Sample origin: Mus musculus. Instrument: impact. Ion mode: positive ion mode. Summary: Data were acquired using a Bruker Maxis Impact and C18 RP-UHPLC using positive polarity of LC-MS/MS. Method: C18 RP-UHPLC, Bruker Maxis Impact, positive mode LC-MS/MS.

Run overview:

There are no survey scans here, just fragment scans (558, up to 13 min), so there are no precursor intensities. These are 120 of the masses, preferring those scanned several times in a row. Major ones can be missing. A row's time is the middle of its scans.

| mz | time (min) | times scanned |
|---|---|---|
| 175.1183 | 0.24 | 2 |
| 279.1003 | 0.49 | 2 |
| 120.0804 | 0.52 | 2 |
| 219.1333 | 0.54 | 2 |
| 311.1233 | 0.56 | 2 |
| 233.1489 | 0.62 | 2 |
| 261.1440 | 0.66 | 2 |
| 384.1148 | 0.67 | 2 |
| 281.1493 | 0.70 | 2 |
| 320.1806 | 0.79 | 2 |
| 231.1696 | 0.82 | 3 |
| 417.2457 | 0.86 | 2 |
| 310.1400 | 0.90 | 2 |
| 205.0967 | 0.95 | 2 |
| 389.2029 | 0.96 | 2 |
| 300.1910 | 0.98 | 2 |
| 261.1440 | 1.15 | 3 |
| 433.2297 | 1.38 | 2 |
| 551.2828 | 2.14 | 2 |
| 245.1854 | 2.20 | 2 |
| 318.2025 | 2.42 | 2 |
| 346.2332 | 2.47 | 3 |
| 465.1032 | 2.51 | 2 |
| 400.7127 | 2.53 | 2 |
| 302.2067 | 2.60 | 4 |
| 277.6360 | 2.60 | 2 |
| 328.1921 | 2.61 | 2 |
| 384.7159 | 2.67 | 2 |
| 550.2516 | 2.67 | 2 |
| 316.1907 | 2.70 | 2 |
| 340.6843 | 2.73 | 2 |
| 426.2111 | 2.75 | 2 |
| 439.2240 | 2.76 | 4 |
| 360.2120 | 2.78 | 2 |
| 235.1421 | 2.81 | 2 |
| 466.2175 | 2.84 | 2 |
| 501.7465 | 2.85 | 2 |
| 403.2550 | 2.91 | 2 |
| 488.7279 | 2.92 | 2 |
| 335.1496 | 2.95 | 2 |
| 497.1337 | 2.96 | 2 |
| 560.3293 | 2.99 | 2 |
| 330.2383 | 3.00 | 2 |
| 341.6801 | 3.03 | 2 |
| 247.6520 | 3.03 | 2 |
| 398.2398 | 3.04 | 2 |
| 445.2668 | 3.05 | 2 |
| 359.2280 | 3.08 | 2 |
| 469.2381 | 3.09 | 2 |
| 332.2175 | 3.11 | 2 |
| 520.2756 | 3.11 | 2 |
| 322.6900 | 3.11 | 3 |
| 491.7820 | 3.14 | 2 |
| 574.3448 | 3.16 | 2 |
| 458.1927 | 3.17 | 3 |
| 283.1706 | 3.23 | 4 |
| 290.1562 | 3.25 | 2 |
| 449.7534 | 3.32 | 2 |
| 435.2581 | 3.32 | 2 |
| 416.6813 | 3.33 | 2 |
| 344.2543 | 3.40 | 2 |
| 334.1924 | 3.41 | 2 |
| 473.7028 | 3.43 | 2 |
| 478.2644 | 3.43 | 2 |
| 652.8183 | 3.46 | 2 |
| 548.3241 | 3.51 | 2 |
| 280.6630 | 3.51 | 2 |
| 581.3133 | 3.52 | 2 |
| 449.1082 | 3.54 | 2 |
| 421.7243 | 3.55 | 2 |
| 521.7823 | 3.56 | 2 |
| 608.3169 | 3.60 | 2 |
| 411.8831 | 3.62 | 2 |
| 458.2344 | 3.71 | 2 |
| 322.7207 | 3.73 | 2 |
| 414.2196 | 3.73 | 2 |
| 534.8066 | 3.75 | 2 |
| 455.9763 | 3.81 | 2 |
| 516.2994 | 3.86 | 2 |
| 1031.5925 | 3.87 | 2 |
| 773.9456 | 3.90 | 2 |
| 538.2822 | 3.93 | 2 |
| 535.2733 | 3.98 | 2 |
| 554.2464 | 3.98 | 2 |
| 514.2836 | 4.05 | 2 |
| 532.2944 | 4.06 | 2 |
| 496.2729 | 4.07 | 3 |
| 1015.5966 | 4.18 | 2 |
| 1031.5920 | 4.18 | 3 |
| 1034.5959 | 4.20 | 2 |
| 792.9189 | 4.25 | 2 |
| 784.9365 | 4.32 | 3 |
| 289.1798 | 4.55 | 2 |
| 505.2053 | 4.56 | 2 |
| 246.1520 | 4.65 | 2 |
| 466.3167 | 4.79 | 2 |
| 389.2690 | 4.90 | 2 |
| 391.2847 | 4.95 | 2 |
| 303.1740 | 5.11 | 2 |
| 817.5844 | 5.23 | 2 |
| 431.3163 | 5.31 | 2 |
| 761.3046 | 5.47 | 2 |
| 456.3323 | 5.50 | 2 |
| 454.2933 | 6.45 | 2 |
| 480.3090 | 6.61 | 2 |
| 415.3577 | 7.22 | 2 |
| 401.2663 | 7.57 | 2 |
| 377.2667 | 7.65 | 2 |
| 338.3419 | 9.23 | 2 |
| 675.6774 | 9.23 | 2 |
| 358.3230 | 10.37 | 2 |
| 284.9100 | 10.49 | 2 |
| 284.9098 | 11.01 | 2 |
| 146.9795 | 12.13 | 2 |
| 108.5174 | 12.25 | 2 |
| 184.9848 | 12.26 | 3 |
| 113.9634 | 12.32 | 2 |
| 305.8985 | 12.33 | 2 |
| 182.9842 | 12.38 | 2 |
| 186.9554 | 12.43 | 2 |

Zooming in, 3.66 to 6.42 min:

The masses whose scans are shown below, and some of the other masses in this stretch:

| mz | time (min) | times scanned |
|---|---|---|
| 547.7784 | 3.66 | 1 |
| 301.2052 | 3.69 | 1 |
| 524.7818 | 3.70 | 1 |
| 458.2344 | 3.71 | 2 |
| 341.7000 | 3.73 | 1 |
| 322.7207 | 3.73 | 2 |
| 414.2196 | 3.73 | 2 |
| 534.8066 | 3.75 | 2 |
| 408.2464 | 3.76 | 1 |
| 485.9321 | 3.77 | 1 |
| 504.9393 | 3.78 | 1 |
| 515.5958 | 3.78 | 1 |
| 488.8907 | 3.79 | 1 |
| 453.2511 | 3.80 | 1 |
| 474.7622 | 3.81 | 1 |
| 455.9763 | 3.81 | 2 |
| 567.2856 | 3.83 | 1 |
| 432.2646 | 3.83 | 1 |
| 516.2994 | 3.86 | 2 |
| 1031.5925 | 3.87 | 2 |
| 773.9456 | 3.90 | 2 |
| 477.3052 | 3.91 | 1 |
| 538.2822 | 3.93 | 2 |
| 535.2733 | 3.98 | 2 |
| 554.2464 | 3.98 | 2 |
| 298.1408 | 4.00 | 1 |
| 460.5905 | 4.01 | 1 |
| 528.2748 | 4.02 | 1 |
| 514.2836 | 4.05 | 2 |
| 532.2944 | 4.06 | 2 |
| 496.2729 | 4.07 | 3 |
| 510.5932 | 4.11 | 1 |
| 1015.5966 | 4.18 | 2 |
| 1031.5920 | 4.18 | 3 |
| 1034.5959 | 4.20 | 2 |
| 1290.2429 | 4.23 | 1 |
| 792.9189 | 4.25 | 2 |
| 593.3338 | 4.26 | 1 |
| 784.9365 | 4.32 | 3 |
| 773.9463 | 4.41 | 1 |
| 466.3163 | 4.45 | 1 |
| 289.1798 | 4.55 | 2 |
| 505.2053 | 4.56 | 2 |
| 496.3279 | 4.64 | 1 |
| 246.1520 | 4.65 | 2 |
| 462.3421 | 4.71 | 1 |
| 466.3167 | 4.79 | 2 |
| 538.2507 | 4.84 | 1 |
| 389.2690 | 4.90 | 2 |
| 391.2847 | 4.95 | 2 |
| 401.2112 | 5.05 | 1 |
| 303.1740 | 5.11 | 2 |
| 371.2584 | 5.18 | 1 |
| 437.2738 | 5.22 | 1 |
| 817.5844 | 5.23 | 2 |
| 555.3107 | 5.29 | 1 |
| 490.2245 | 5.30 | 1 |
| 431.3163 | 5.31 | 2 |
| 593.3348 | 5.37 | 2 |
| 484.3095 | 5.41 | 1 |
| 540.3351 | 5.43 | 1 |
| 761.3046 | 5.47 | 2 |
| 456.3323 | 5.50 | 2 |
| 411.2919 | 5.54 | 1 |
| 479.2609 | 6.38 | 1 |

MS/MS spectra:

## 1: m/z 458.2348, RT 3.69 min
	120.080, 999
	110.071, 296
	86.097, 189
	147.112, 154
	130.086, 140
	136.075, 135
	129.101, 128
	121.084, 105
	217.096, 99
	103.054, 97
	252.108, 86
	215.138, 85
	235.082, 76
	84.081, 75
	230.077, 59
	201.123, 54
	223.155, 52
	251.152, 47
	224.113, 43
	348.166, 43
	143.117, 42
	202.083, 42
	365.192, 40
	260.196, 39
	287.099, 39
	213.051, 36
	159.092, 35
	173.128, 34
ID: Small ions: 136.075 C8H10NO+, 130.086 C6H12NO2+, 103.054 C8H7+, 86.097 C5H12N+, 84.081 C5H10N+. Formula: undetermined. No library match.

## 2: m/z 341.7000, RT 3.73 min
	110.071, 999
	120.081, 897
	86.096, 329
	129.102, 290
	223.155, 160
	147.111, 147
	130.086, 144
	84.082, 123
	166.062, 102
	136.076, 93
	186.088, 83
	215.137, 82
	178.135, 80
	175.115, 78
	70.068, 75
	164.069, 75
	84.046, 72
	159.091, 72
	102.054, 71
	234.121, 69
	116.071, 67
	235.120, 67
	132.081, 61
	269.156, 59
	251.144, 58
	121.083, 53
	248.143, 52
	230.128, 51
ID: Small ions: 136.076 C8H10NO+, 132.081 C9H10N+, 130.086 C6H12NO2+, 116.071 C5H10NO2+, 110.071 C5H8N3+, 86.096 C5H12N+. Formula: undetermined. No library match.

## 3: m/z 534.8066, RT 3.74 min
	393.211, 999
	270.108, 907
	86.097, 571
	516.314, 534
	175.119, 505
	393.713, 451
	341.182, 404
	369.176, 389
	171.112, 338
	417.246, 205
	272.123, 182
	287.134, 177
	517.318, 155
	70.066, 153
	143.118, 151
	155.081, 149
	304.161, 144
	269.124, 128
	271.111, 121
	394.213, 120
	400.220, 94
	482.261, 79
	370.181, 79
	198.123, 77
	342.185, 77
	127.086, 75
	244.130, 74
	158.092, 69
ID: Small ions: 171.112 C8H15N2O2+, 158.092 C6H12N3O2+, 155.081 C7H11N2O2+, 143.118 C7H15N2O+, 127.086 C6H11N2O+. Formula: undetermined. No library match.

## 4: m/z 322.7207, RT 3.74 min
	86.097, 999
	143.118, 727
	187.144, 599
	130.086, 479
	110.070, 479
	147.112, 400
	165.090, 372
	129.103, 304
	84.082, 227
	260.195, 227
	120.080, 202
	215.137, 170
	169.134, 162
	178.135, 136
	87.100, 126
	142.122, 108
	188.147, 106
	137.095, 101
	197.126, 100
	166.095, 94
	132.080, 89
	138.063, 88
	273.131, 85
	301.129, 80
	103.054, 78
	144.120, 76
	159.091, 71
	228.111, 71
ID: Small ions: 103.054 C8H7+. Formula: undetermined. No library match.

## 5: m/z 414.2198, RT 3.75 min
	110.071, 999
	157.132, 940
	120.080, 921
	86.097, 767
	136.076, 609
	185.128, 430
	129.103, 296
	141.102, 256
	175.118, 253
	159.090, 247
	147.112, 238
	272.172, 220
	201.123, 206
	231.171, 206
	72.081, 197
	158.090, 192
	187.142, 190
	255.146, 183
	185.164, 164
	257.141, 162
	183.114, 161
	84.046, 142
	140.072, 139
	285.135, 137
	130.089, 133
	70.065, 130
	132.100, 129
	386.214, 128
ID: Small ions: 141.102 C7H13N2O+, 136.076 C8H10NO+, 110.071 C5H8N3+, 86.097 C5H12N+, 70.065 C4H8N+. Formula: undetermined. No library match.

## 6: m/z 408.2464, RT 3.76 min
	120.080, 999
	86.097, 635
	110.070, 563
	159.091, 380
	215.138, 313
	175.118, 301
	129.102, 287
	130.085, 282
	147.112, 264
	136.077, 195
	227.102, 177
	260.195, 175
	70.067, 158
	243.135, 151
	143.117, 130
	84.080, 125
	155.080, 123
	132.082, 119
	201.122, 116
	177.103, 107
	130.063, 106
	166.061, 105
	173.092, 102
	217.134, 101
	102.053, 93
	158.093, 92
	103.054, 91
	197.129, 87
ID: Small ions: 173.092 C7H13N2O3+, 159.091 C10H11N2+, 110.070 C5H8N3+, 103.054 C8H7+, 84.080 C5H10N+. Formula: undetermined. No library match.

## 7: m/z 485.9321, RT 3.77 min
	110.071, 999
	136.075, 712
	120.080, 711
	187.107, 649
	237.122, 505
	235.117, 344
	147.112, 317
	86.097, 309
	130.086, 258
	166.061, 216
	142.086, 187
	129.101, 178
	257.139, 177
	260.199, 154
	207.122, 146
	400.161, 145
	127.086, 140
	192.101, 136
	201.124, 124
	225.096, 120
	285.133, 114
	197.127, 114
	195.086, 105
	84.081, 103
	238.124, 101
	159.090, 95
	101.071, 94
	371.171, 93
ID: Small ions: 142.086 C7H12NO2+, 136.075 C8H10NO+, 130.086 C6H12NO2+, 127.086 C6H11N2O+, 110.071 C5H8N3+, 101.071 C4H9N2O+, 84.081 C5H10N+. Formula: undetermined. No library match.

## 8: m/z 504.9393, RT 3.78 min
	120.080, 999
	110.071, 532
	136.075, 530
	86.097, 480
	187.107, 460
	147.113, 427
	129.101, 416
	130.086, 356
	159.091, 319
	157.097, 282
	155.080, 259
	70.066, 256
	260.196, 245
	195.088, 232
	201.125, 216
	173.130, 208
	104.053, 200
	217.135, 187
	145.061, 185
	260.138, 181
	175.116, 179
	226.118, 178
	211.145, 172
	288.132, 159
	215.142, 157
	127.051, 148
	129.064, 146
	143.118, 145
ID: Small ions: 159.091 C10H11N2+, 157.097 C7H13N2O2+, 145.061 C5H9N2O3+, 143.118 C7H15N2O+, 136.075 C8H10NO+, 130.086 C6H12NO2+, 110.071 C5H8N3+. Formula: undetermined. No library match.

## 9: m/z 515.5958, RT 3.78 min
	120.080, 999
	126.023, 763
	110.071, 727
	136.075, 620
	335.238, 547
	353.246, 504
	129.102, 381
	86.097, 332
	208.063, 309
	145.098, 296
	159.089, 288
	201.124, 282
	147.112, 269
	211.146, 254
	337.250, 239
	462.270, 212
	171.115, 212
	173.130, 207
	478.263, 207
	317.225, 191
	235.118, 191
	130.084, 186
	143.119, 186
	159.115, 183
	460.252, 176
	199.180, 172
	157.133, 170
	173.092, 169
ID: Small ions: 173.092 C7H13N2O3+, 157.133 C8H17N2O+, 136.075 C8H10NO+, 110.071 C5H8N3+. Formula: undetermined. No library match.

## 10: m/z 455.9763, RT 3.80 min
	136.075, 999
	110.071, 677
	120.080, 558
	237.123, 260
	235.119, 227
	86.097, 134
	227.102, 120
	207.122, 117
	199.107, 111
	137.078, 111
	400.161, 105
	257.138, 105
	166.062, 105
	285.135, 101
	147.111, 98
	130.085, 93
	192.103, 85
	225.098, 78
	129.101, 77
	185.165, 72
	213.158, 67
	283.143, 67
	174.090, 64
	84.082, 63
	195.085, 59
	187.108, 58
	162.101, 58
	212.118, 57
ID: Small ions: 136.075 C8H10NO+, 110.071 C5H8N3+, 86.097 C5H12N+. Formula: undetermined. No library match.

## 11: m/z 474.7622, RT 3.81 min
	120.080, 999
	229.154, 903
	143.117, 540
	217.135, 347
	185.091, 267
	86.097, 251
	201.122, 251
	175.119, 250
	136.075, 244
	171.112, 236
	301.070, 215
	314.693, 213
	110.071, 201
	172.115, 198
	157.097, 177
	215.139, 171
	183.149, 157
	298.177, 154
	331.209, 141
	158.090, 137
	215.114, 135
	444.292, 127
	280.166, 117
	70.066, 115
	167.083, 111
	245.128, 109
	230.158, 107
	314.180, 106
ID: Small ions: 171.112 C8H15N2O2+, 157.097 C7H13N2O2+, 143.117 C7H15N2O+, 110.071 C5H8N3+. Formula: undetermined. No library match.

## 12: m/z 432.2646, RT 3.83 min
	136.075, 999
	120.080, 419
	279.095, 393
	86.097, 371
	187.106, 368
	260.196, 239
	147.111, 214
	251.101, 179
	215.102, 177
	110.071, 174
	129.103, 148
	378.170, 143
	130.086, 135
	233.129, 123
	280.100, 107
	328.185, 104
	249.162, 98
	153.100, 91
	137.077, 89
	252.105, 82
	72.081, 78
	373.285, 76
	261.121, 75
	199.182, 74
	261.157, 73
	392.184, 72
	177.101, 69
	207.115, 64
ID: Small ions: 130.086 C6H12NO2+, 110.071 C5H8N3+, 72.081 C4H10N+. Formula: undetermined. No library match.

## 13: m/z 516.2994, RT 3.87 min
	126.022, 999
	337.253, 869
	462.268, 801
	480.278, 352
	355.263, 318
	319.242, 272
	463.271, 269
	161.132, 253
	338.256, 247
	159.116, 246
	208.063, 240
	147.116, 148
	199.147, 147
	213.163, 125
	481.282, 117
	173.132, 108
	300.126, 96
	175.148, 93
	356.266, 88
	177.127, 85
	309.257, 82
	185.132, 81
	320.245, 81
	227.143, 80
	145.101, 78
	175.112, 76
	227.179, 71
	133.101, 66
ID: Putatively taurohyocholic acid (C26H45NO7S, [M+H]+): CC(CCC(=O)NCCS(=O)(=O)O)C1CCC2C3C(O)C(O)C4CC(O)CCC4(C)C3CCC12C.
Peak formulas, by exact mass: m/z 480.278 C26H42NO5S+ loss of 2 H2O; m/z 462.268 C26H40NO4S+ loss of 3 H2O; m/z 355.263 C24H35O2+; m/z 337.253 C24H33O+; m/z 319.242 C24H31+; m/z 309.257 C23H33+; m/z 300.126 C14H22NO4S+; m/z 227.179 C17H23+; m/z 227.143 C16H19O+; m/z 213.163 C16H21+; m/z 208.063 C7H14NO4S+ from *C(C)CCC(=O)NCCS(=O)(=O)O; m/z 199.147 C15H19+; m/z 185.132 C14H17+; m/z 177.127 C12H17O+; m/z 175.148 C13H19+; m/z 175.112 C12H15O+; m/z 173.132 C13H17+; m/z 161.132 C12H17+; m/z 159.116 C12H15+; m/z 145.101 C11H13+; m/z 133.101 C10H13+; m/z 126.022 C2H8NO3S+

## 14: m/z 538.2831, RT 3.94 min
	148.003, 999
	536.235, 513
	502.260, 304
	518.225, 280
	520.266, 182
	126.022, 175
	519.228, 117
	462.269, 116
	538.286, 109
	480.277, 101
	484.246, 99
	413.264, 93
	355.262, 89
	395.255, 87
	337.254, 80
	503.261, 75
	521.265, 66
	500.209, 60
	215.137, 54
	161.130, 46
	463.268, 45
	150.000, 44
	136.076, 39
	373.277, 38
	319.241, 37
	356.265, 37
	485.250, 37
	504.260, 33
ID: Comes out with scan 13, and together they fit one molecule, C26H45NO7S, as [M+H]+ there and [M+Na]+ here. The ion is then C26H45NNaO7S+.
Peak formulas, by exact mass: m/z 538.286 C26H45NNaO7S+ precursor; m/z 480.277 C26H42NO5S+; m/z 413.264 C24H38NaO4+ loss of C2H7NO3S; m/z 337.254 C19H38NaOS+; m/z 126.022 C2H8NO3S+

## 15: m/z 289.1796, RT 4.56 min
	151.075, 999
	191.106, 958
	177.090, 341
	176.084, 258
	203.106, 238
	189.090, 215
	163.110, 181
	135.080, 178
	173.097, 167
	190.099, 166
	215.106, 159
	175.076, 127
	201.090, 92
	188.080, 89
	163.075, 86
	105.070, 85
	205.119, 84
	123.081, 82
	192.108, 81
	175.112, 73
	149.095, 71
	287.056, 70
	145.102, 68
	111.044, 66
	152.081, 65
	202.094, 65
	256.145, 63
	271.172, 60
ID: Likely formula C18H24O3 ([M+H]+, ion C18H25O3+). (p = 0.87).
Peak formulas, by exact mass: m/z 215.106 C14H15O2+ loss of C4H10O; m/z 203.106 C13H15O2+ loss of C5H10O; m/z 201.090 C13H13O2+ loss of C5H12O; m/z 191.106 C12H15O2+ loss of C6H10O; m/z 190.099 C12H14O2+•; m/z 189.090 C12H13O2+ loss of C6H12O; m/z 177.090 C11H13O2+ loss of C7H12O; m/z 176.084 C11H12O2+•; m/z 175.112 C12H15O+ loss of C6H10O2; m/z 175.076 C11H11O2+ loss of C7H14O; m/z 163.075 C10H11O2+ loss of C8H14O; m/z 151.075 C9H11O2+ loss of C9H14O; m/z 149.095 C10H13O+ loss of C8H12O2; m/z 135.080 C9H11O+ loss of C9H14O2; m/z 123.081 C8H11O+ loss of C10H14O2; m/z 111.044 C6H7O2+ loss of C12H18O; m/z 105.070 C8H9+ loss of C10H16O3

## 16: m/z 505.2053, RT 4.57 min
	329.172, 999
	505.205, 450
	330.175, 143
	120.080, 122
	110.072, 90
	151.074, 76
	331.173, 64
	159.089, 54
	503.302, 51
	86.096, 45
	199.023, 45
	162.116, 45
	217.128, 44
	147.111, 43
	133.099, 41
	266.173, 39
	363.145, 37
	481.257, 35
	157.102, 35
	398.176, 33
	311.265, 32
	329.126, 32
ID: Losses from the precursor: C6H8O6 to 329.172. Formula: undetermined. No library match.

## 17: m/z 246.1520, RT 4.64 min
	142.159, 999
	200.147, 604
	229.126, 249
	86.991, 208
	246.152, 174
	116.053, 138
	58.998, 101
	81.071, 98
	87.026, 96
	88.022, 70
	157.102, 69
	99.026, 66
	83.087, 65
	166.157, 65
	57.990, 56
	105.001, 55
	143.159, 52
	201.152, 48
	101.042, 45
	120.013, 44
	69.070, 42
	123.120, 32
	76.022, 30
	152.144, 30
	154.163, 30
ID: Tentatively 2-octyl-1,3-thiazolidine-4-carboxylic acid, CCCCCCCCC1NC(C(=O)O)CS1 (C12H23NO2S, [M+H]+). (p = 0.62).
Peak formulas, by exact mass: m/z 246.152 C12H24NO2S+ precursor; m/z 200.147 C11H22NS+ loss of CH2O2; m/z 142.159 C9H20N+ loss of C3H4O2S; m/z 116.053 C5H10NS+ loss of C7H14O2; m/z 105.001 C3H5O2S+ loss of C9H19N; m/z 101.042 C5H9S+ loss of C7H15NO2; m/z 99.026 C5H7S+ loss of C7H17NO2; m/z 88.022 C3H6NS+ loss of C9H18O2; m/z 87.026 C4H7S+ loss of C8H17NO2; m/z 69.070 C5H9+ loss of C7H15NO2S
Candidates for C12H23NO2S [M+H]+, with the chance of each: 0.62 2-octyl-1,3-thiazolidine-4-carboxylic acid, CCCCCCCCC1NC(C(=O)O)CS1; 0.03 CCCCCC=CCCNC(CS)C(=O)O (in silico); 0.35 not listed

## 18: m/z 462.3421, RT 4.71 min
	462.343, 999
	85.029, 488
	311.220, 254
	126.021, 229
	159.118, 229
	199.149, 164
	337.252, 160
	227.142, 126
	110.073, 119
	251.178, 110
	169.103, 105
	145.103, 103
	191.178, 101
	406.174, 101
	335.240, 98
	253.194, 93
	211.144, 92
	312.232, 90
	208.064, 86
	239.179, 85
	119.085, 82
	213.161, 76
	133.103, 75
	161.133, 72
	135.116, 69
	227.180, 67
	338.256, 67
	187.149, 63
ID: Small ions: 161.133 C12H17+, 135.116 C10H15+, 119.085 C9H11+. Formula: undetermined. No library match.

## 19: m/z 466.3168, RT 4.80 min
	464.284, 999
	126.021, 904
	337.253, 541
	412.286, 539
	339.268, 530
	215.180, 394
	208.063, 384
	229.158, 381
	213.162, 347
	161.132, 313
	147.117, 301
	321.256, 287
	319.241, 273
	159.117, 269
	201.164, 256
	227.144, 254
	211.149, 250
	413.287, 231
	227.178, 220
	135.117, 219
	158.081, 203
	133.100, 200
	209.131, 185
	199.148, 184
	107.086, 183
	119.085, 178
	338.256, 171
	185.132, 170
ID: Ion formula C26H44NO6+; adduct and structure open. (p = 0.99). Likely class: Steroids and steroid derivatives.
Peak formulas, by exact mass: m/z 339.268 C24H35O+; m/z 321.256 C24H33+; m/z 319.241 C24H31+; m/z 229.158 C16H21O+; m/z 227.178 C17H23+; m/z 215.180 C16H23+; m/z 213.162 C16H21+; m/z 199.148 C15H19+; m/z 185.132 C14H17+; m/z 161.132 C12H17+; m/z 159.117 C12H15+; m/z 158.081 C7H12NO3+; m/z 135.117 C10H15+; m/z 133.100 C10H13+; m/z 119.085 C9H11+; m/z 107.086 C8H11+

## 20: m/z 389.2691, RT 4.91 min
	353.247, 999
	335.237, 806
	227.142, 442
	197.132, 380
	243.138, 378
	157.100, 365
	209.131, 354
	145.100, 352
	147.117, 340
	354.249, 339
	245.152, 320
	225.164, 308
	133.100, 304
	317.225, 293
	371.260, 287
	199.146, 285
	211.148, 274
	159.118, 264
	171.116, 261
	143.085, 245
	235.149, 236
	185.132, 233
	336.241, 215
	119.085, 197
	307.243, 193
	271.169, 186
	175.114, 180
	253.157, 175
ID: [M+H-H2O]+ of C24H38O5, probably 7-Ketodeoxycholic acid, CC(CCC(=O)O)C1CCC2C3C(=O)CC4CC(O)CCC4(C)C3CC(O)C12C. (p = 0.73).
Peak formulas, by exact mass: m/z 353.247 C24H33O2+ loss of 2 H2O; m/z 335.237 C24H31O+ loss of 3 H2O; m/z 317.225 C24H29+; m/z 271.169 C18H23O2+ loss of C6H14O2; m/z 245.152 C16H21O2+ loss of C8H16O2; m/z 243.138 C16H19O2+ loss of C8H18O2; m/z 227.142 C16H19O+ loss of C8H18O3; m/z 225.164 C17H21+ loss of C7H16O4; m/z 211.148 C16H19+ loss of C8H18O4; m/z 209.131 C16H17+; m/z 197.132 C15H17+ loss of C9H20O4; m/z 185.132 C14H17+; m/z 171.116 C13H15+; m/z 157.100 C12H13+; m/z 145.100 C11H13+; m/z 143.085 C11H11+; m/z 133.100 C10H13+; m/z 119.085 C9H11+
Candidates, with the chance of each: 0.73 7-Ketodeoxycholic acid, CC(CCC(=O)O)C1CCC2C3C(=O)CC4CC(O)CCC4(C)C3CC(O)C12C as [M+H-H2O]+; 0.04 9(11),(5beta)-Cholenic acid-3alpha-ol-12-one, CC(CCC(=O)O)C1CCC2C3CCC4CC(O)CCC4(C)C3=CC(=O)C12C as [M+H]+; 0.23 not listed

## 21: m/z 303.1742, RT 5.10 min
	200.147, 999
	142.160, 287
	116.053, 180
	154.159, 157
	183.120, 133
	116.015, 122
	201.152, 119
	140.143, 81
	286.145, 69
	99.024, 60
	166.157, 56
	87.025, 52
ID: Small ions: 154.159 C10H20N+, 140.143 C9H18N+. Formula: undetermined. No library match.

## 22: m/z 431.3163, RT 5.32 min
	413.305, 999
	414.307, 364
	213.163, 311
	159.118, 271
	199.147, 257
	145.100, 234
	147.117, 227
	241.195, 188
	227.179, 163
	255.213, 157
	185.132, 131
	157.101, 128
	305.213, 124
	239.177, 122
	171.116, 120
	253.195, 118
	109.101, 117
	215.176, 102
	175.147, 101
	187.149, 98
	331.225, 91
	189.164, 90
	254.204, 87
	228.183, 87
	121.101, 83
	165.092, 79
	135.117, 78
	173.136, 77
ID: [M+H-2H2O]+ of C27H46O6; probably CC(CCCC(CO)C(=O)O)C1CCC2C3C(O)CC4CC(O)CCC4(C)C3CC(O)C12C or a near isomer. (p = 0.86). Likely class: Steroids and steroid derivatives.
Peak formulas, by exact mass: m/z 413.305 C27H41O3+ loss of H2O; m/z 331.225 C21H31O3+ loss of C6H12O; m/z 253.195 C19H25+ loss of C8H18O4; m/z 241.195 C18H25+ loss of C9H18O4; m/z 227.179 C17H23+; m/z 213.163 C16H21+; m/z 199.147 C15H19+; m/z 189.164 C14H21+; m/z 185.132 C14H17+; m/z 175.147 C13H19+; m/z 171.116 C13H15+; m/z 157.101 C12H13+; m/z 145.100 C11H13+; m/z 135.117 C10H15+; m/z 121.101 C9H13+; m/z 109.101 C8H13+
Candidates for C27H46O6 [M+H-2H2O]+, with the chance of each: 0.17 CC(CCCC(CO)C(=O)O)C1CCC2C3C(O)CC4CC(O)CCC4(C)C3CC(O)C12C; 0.07 CC(CCC(O)C(C)C(=O)O)C1CCC2C3C(O)CC4CC(O)CCC4(C)C3CC(O)C12C; 0.04 CC(CC(O)CC(C)C1CCC2C3C(O)CC4CC(O)CCC4(C)C3CC(O)C12C)C(=O)O; 0.72 not listed

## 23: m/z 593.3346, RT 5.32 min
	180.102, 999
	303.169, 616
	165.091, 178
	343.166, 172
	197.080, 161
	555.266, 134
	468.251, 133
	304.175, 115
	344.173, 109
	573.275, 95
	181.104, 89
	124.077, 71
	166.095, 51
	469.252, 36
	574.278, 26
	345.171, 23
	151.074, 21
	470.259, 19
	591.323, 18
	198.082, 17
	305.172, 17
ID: Tentatively Urobilinogen, CCC1=C(C)C(Cc2[nH]c(Cc3[nH]c(CC4NC(=O)C(C)=C4CC)c(C)c3CCC(=O)O)c(CCC(=O)O)c2C)NC1=O (C33H44N4O6, [M+H]+). (p = 0.63). Likely class: Tetrapyrroles and derivatives.
Peak formulas, by exact mass: m/z 468.251 C31H34NO3+; m/z 344.173 C19H24N2O4+•; m/z 343.166 C22H21N3O+•; m/z 303.169 C17H23N2O3+; m/z 197.080 C10H13O4+; m/z 180.102 C10H14NO2+; m/z 165.091 C10H13O2+
Candidates for C33H44N4O6 [M+H]+, with the chance of each: 0.63 Urobilinogen, CCC1=C(C)C(Cc2[nH]c(Cc3[nH]c(CC4NC(=O)C(C)=C4CC)c(C)c3CCC(=O)O)c(CCC(=O)O)c2C)NC1=O; 0.06 CCC1=C(C)C(Cc2[nH]c(Cc3[nH]c(CC4NC(=O)C(CC)=C4C)c(C)c3CCC(=O)O)c(CCC(=O)O)c2C)NC1=O; 0.31 not listed

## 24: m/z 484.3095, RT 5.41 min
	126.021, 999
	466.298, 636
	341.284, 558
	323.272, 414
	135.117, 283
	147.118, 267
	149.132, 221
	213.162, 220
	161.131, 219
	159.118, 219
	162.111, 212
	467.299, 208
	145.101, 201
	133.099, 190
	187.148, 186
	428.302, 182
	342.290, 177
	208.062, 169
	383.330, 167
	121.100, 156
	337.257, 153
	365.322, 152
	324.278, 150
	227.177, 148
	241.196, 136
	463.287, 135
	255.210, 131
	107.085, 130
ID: Tentatively Taurolithocholic acid, CC(CCC(=O)NCCS(=O)(=O)O)C1CCC2C3CCC4CC(O)CCC4(C)C3CCC12C (C26H45NO5S, [M+H]+). (p = 0.55).
Peak formulas, by exact mass: m/z 466.298 C26H44NO4S+ loss of H2O; m/z 365.322 C24H45S+ loss of C2HNO5; m/z 323.272 C24H35+; m/z 255.210 C19H27+; m/z 208.062 C7H14NO4S+; m/z 187.148 C14H19+; m/z 161.131 C12H17+; m/z 149.132 C11H17+; m/z 145.101 C11H13+; m/z 135.117 C10H15+; m/z 126.021 C2H8NO3S+; m/z 121.100 C9H13+; m/z 107.085 C8H11+
Candidates for C26H45NO5S [M+H]+, with the chance of each: 0.55 Taurolithocholic acid, CC(CCC(=O)NCCS(=O)(=O)O)C1CCC2C3CCC4CC(O)CCC4(C)C3CCC12C; 0.04 CC(CCC(=O)NCCS(=O)(=O)O)C1CCC2C3CCC4CC(O)CCC4(C)C3CC(C)C12; 0.41 not listed

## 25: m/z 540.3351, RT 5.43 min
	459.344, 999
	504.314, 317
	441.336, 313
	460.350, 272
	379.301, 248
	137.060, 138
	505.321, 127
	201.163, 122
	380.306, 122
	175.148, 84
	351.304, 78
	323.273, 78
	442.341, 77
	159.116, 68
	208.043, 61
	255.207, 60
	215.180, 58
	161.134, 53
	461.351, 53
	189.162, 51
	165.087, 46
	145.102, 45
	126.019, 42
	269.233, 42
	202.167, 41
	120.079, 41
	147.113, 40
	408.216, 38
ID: Best ion formula, uncertain: C29H50NO6S+. The call may need more than this one scan. (p = 0.56).
Peak formulas, by exact mass: m/z 505.321 C29H47NO4S+•; m/z 504.314 C29H46NO4S+ loss of 2 H2O; m/z 441.336 C29H45O3+; m/z 379.301 C24H43OS+ loss of C5H7NO5; m/z 351.304 C26H39+; m/z 323.273 C24H35+; m/z 208.043 C10H10NO2S+; m/z 201.163 C15H21+; m/z 175.148 C13H19+; m/z 159.116 C12H15+; m/z 137.060 C8H9O2+; m/z 126.019 C5H4NO3+
Candidates for C29H51NO7S [M+H-H2O]+, with the chance of each: 0.08 CC(CCCC(C)C1C(O)CC2C3C(O)CC4CC(O)CCC4(C)C3CCC21C)C(=O)NCCS(=O)(=O)O (in silico); 0.03 CC(CCCC(C)C1CCC2C3C(O)CC4CC(O)CCC4(C)C3CC(O)C12C)C(=O)NCCS(=O)(=O)O; 0.89 not listed

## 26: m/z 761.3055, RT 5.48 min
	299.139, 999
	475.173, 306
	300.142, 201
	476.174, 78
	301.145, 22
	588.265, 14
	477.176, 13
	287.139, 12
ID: [M+H]+ of C39H44N4O12; a weak lead is Bilirubin glucuronide, C=CC1=C(C)C(=Cc2[nH]c(Cc3[nH]c(C=C4NC(=O)C(C)=C4C=C)c(C)c3CCC(=O)O)c(CCC(=O)OC3OC(C(=O)O)C(O)C(O)C3O)c2C)NC1=O or something close to it. (p = 0.53).
Peak formulas, by exact mass: m/z 299.139 C17H19N2O3+
Candidates for C39H44N4O12 [M+H]+, with the chance of each: 0.23 Bilirubin glucuronide, C=CC1=C(C)C(=Cc2[nH]c(Cc3[nH]c(C=C4NC(=O)C(C)=C4C=C)c(C)c3CCC(=O)O)c(CCC(=O)OC3OC(C(=O)O)C(O)C(O)C3O)c2C)NC1=O; 0.21 mono(glucosyluronic acid)bilirubin, C=CC1=C(C)C(=Cc2[nH]c(Cc3[nH]c(C=C4NC(=O)C(C)=C4C=C)c(C)c3CCC(=O)OC3OC(C(=O)O)C(O)C(O)C3O)c(CCC(=O)O)c2C)NC1=O; 0.03 C=CC1=C(C)C(=Cc2[nH]c(Cc3[nH]c(C=C4NC(=O)C(C)=C4C=C)c(C)c3CCC(=O)O)c(CCC(=O)OC3C(O)C(O)OC(C(=O)O)C3O)c2C)NC1=O; 0.03 C=CC1=C(C)C(=Cc2[nH]c(Cc3[nH]c(C=C4NC(=O)C(C)=C4C=C)c(C)c3CCC(=O)O)c(CCC(=O)OC3C(O)OC(C(=O)O)C(O)C3O)c2C)NC1=O; 0.50 not listed

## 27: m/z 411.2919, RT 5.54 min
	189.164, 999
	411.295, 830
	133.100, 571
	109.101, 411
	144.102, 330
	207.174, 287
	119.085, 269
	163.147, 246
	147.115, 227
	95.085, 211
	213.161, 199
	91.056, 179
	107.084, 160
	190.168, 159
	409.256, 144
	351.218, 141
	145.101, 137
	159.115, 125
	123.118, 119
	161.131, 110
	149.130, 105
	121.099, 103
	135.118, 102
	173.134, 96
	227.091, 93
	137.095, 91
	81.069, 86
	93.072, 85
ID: Small ions: 163.147 C12H19+, 145.101 C11H13+, 144.102 C7H14NO2+, 137.095 C9H13O+, 133.100 C10H13+, 119.085 C9H11+, 109.101 C8H13+, 95.085 C7H11+. Formula: undetermined. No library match.

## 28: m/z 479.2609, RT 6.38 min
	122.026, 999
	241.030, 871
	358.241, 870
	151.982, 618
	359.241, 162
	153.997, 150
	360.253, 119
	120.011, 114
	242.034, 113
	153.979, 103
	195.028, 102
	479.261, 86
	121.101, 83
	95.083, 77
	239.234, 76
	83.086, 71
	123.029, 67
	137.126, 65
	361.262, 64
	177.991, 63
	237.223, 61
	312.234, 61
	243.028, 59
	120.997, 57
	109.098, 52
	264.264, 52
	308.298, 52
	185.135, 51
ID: [M+H]+ of C22H42N2O5S2; probably CCCCCCCCCCCCCCCC(=O)NC(CSSCC(N)C(=O)O)C(=O)O or a near isomer. (p = 0.76).
Peak formulas, by exact mass: m/z 479.261 C22H43N2O5S2+ precursor; m/z 360.253 C22H34NO3+; m/z 358.241 C19H36NO3S+ loss of C3H7NO2S; m/z 312.234 C18H34NOS+ loss of C4H9NO4S; m/z 185.135 C11H21S+; m/z 151.982 C3H6NO2S2+; m/z 122.026 C3H8NO2S+; m/z 121.101 C9H13+; m/z 120.011 C3H6NO2S+

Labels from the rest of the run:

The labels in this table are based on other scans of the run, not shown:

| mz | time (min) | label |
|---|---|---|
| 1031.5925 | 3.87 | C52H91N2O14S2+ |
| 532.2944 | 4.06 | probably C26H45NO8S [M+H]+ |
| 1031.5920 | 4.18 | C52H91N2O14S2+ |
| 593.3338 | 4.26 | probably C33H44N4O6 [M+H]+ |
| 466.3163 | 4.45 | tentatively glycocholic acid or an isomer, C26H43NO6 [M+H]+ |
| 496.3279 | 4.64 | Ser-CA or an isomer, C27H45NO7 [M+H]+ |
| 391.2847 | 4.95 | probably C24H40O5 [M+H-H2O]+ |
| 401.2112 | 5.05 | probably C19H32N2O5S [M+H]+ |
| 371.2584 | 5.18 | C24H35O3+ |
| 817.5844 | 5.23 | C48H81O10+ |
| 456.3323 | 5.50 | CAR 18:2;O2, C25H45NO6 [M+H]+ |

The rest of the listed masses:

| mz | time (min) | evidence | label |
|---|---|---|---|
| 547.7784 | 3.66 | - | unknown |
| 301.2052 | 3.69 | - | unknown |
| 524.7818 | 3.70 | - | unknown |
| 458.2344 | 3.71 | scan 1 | unknown |
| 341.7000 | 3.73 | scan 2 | unknown |
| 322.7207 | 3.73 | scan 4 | unknown |
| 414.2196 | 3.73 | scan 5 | unknown |
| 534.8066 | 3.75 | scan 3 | unknown |
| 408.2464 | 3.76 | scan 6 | unknown |
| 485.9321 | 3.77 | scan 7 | unknown |
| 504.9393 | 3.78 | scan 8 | unknown |
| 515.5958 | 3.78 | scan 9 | unknown |
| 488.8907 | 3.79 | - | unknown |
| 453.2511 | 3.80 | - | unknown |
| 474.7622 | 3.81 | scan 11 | unknown |
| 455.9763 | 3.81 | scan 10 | unknown |
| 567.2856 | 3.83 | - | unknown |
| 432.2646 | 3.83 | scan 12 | unknown |
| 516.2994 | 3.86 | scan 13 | putatively taurohyocholic acid, C26H45NO7S [M+H]+ |
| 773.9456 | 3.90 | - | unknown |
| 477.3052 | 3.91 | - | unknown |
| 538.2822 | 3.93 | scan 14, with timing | probably [M+Na]+ of the molecule that gives 516.2994 (putatively taurohyocholic acid) |
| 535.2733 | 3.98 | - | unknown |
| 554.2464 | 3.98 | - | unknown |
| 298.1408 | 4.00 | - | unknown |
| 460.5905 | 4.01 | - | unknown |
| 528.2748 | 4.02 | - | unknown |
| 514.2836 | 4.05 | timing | probably [M+H-H2O]+ of the molecule that gives 532.2944 (C26H45NO8S) |
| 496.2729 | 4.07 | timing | probably [M+H-2H2O]+ of the molecule that gives 532.2944 (C26H45NO8S) |
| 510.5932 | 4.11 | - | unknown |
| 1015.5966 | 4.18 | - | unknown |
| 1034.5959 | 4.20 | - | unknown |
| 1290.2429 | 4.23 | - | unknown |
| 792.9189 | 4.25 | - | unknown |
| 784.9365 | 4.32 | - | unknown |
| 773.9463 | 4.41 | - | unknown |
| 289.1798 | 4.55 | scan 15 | probably C18H24O3 [M+H]+ |
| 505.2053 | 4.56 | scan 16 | unknown |
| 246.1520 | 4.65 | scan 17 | tentatively 2-octyl-1,3-thiazolidine-4-carboxylic acid, C12H23NO2S [M+H]+ |
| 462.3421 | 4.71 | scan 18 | unknown |
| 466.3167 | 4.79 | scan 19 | C26H44NO6+ |
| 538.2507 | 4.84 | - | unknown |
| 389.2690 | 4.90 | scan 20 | likely 7-Ketodeoxycholic acid, C24H38O5 [M+H-H2O]+ |
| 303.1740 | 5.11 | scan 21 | unknown |
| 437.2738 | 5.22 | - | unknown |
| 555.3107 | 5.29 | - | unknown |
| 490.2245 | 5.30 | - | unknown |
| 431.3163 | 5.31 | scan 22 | likely CC(CCCC(CO)C(=O)O)C1CCC2C3C(O)CC4CC(O)CCC4(C)C3CC(O)C12C or an isomer, C27H46O6 [M+H-2H2O]+ |
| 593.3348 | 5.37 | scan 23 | tentatively Urobilinogen, C33H44N4O6 [M+H]+ |
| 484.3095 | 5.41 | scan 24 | tentatively Taurolithocholic acid, C26H45NO5S [M+H]+ |
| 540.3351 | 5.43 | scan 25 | tentatively C29H50NO6S+ |
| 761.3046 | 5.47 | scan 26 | tentatively Bilirubin glucuronide or an isomer, C39H44N4O12 [M+H]+ |
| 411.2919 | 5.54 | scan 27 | unknown |
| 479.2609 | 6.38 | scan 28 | likely CCCCCCCCCCCCCCCC(=O)NC(CSSCC(N)C(=O)O)C(=O)O or an isomer, C22H42N2O5S2 [M+H]+ |

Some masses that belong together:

- At 3.86 min, 2 masses probably come from one molecule, putatively taurohyocholic acid (C26H45NO7S): 516.2994 [M+H]+ and 538.2822 [M+Na]+.
- At 4.06 min, 3 masses probably come from one molecule, C26H45NO8S: 532.2944 [M+H]+, 514.2836 [M+H-H2O]+ and 496.2729 [M+H-2H2O]+.